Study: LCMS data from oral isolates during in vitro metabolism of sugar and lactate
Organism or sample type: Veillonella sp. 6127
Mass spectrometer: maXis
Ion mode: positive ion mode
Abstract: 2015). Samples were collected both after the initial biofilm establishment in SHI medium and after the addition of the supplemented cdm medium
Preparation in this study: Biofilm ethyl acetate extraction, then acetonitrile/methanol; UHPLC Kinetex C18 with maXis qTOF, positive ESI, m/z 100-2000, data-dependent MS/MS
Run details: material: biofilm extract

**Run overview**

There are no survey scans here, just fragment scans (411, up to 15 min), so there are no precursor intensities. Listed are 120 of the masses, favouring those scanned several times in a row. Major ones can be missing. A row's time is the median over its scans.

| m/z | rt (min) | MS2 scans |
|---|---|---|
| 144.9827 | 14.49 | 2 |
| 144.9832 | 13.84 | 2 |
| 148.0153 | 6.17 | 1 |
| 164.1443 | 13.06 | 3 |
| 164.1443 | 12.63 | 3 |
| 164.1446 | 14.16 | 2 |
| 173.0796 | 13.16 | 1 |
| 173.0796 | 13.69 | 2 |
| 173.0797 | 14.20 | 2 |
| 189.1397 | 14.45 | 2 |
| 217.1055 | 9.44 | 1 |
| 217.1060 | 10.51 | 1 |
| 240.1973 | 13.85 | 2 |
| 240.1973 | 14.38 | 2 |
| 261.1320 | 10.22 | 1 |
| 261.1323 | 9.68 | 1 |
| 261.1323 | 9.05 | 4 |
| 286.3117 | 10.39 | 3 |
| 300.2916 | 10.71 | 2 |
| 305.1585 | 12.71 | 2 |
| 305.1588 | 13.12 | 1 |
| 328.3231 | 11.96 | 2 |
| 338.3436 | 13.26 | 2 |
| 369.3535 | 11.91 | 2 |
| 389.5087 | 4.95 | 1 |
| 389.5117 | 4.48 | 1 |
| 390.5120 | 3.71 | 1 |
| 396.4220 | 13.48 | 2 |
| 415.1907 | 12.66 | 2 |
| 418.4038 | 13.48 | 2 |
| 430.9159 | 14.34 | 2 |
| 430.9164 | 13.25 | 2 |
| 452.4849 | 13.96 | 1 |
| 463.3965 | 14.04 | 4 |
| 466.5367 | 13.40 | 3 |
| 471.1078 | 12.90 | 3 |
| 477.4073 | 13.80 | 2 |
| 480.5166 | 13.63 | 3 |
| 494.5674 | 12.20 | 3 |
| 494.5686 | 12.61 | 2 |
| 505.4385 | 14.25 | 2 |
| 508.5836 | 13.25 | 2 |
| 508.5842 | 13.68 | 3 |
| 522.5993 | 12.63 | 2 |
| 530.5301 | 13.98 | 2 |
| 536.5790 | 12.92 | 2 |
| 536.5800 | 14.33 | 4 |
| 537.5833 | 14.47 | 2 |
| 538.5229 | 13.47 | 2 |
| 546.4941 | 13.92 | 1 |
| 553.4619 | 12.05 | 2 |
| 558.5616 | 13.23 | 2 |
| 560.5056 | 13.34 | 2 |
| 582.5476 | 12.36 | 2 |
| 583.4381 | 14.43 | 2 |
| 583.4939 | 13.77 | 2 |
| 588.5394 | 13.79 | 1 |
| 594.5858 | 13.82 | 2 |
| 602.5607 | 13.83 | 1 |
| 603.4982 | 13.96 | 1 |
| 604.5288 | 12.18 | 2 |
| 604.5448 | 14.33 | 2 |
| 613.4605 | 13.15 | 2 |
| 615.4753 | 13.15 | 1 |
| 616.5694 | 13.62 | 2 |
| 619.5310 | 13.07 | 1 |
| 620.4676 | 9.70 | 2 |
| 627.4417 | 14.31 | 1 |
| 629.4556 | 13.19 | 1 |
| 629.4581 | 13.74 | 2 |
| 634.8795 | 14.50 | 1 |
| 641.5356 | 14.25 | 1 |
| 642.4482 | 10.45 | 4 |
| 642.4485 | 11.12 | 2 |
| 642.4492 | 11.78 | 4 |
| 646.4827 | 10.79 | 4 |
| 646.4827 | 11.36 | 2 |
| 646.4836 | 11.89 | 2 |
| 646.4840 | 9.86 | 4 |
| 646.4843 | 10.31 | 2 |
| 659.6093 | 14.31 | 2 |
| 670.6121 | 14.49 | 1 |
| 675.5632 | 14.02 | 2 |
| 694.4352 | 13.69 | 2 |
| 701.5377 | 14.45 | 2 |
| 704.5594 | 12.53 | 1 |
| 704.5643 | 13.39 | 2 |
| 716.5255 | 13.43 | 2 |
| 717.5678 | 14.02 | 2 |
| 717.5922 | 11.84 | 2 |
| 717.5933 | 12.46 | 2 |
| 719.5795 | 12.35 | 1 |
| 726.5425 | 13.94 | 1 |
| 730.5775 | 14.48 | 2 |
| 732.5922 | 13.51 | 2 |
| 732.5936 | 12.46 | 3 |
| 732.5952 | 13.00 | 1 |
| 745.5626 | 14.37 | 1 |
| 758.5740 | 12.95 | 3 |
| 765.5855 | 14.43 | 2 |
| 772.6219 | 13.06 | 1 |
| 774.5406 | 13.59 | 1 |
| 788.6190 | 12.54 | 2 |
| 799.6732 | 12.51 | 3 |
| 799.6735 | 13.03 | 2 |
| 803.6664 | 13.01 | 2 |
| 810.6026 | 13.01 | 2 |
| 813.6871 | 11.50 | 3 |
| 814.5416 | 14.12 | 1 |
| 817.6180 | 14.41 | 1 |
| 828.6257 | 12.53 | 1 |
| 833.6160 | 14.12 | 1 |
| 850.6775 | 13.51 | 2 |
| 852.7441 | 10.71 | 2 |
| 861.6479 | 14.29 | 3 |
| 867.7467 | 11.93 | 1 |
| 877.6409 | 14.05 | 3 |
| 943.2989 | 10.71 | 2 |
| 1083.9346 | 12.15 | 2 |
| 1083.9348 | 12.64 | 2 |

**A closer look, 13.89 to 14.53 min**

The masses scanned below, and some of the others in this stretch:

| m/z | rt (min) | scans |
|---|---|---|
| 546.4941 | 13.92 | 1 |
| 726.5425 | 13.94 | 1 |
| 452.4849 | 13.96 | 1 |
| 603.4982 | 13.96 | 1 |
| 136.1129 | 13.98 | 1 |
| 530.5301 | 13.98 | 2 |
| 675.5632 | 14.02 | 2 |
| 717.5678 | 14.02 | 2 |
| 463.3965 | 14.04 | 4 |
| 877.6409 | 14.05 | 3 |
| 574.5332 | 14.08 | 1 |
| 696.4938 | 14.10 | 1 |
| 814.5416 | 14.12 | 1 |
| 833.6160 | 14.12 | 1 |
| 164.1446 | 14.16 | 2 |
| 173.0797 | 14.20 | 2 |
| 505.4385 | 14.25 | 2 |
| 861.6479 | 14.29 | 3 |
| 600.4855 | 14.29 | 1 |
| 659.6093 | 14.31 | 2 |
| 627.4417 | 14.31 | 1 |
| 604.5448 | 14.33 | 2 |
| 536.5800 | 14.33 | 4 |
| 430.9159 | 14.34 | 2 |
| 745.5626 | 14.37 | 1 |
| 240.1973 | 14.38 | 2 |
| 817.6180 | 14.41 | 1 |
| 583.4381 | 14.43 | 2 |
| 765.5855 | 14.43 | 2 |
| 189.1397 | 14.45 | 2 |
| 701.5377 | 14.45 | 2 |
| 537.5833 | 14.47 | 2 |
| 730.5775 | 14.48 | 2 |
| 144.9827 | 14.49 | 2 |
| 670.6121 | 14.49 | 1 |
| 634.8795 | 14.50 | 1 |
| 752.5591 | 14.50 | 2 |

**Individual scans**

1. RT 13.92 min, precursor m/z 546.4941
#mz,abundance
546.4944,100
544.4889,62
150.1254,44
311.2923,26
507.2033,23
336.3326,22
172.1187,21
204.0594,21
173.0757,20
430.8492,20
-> Formula: undetermined. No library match.

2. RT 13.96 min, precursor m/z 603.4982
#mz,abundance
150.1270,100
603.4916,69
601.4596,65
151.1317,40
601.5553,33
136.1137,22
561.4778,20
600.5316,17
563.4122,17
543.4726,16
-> Losses from the precursor: C2H4O2 to 543.4726. By mass alone: 136.1137 C9H14N+. Formula: undetermined. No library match.

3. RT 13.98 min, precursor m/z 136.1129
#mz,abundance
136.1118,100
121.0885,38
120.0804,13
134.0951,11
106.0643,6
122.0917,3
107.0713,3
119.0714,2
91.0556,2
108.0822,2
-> Composition C9H14N+; not identified further. Class: Pyridines and derivatives.
Fragment ions:
  91.0556 C7H7+
  106.0643 C7H8N+
  108.0822 C7H10N+
  120.0804 C8H10N+
  136.1118 C9H14N+ precursor

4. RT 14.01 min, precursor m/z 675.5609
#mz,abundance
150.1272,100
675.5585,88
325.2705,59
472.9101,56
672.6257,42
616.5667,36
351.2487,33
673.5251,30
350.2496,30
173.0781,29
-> Formula: undetermined. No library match.

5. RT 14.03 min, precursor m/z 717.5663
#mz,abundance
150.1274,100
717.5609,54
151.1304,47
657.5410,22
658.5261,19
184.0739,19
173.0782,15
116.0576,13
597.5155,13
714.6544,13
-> Losses from the precursor: C2H4O2 to 657.5410. Formula: undetermined. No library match.

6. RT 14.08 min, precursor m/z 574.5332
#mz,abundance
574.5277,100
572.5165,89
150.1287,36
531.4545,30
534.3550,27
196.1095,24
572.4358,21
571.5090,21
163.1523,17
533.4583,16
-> By mass alone: 150.1287 C10H16N+. Formula: undetermined. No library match.

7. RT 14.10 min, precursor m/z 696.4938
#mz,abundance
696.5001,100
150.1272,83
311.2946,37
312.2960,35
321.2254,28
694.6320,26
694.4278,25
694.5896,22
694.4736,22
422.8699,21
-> Formula: undetermined. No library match.

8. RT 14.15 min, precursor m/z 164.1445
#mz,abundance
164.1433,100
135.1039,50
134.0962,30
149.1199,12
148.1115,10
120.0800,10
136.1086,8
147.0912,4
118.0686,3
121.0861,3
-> Ion C11H18N+, likely [M+H]+ of C11H17N; structure open.
Fragment ions:
  120.0800 C8H10N+
  134.0962 C9H12N+
  148.1115 C10H14N+
  164.1433 C11H18N+ precursor

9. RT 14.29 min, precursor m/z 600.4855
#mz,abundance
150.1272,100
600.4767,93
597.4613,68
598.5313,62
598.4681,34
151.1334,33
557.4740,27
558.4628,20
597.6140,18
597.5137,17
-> Losses from the precursor: HNCO to 557.4740. Formula: undetermined. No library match.

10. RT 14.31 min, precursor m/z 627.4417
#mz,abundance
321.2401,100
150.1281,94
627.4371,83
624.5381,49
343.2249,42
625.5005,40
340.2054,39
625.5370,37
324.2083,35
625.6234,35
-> By mass alone: 150.1281 C10H16N+. Formula: undetermined. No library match.

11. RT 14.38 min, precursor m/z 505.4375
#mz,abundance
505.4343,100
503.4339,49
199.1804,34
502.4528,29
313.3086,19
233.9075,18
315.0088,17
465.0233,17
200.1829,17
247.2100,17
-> Tentative composition C29H58N2NaO3+. This scan alone may not settle the call.

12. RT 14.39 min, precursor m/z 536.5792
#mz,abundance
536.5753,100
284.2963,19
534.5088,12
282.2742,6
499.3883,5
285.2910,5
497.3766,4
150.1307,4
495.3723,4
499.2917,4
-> Tentative composition C36H74NO+. This scan alone may not settle the call.

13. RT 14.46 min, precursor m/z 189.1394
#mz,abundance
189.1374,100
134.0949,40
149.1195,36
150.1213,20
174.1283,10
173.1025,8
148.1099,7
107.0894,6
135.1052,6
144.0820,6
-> Composition C12H17N2+; not identified further.
Fragment ions:
  134.0949 C9H12N+
  144.0820 C10H10N+
  148.1099 C10H14N+
  189.1374 C12H17N2+ precursor

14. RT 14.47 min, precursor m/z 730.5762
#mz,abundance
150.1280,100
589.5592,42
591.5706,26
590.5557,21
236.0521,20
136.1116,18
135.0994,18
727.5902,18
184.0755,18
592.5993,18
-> Tentative composition C41H81NO7P+.
Fragment ions:
  135.0994 C6H15O3+
  136.1116 C9H14N+
  150.1280 C10H16N+
  184.0755 C12H10NO+
  589.5592 C39H73O3+
  591.5706 C39H75O3+

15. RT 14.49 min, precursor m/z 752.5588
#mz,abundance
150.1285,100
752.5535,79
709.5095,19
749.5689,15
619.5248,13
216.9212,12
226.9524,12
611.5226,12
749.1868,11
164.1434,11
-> A weak lead: PE O-36:2, C41H80NO7P, [M+Na]+. This ion alone may not settle the call.
Fragment ions:
  150.1285 C10H16N+
  164.1434 C11H18N+
  709.5095 C39H75NaO7P+
  752.5535 C41H80NNaO7P+ precursor

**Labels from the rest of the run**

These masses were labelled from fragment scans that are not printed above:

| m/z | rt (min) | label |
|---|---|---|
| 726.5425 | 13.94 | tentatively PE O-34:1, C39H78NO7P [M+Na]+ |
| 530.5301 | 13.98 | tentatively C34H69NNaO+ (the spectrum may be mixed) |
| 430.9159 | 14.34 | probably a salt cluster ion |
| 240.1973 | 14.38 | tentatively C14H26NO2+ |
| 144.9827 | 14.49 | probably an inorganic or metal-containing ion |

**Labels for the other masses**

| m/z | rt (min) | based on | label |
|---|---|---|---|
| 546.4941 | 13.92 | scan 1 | unassigned |
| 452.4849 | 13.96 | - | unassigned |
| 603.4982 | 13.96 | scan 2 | unassigned |
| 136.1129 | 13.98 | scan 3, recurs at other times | C9H14N+ (perhaps background, or a peak's tail) |
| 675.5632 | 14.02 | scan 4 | unassigned |
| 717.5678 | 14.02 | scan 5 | unassigned |
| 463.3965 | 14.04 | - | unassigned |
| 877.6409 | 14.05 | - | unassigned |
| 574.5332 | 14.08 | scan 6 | unassigned |
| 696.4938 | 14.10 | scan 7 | unassigned |
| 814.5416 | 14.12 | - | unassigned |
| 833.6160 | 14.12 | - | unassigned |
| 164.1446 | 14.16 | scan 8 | probably C11H17N [M+H]+ |
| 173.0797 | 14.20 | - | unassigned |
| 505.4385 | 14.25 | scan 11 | tentatively C29H58N2NaO3+ |
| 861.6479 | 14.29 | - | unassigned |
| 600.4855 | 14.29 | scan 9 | unassigned |
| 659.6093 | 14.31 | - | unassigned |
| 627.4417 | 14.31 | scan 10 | unassigned |
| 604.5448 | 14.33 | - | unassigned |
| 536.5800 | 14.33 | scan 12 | tentatively C36H74NO+ |
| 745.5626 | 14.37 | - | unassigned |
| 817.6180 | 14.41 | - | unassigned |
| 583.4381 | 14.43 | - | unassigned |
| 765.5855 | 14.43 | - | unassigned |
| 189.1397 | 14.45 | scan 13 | C12H17N2+ |
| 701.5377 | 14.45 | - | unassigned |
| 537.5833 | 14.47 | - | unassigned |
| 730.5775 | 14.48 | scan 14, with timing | probably [M+H]+ of the molecule that gives 752.5591 (tentatively PE O-36:2) |
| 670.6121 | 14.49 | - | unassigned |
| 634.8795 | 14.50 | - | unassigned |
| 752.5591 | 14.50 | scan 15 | tentatively PE O-36:2, C41H80NO7P [M+Na]+ |

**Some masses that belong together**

- At 14.50 min, 2 masses probably come from one molecule, tentatively PE O-36:2 (C41H80NO7P): 752.5591 [M+Na]+ and 730.5775 [M+H]+.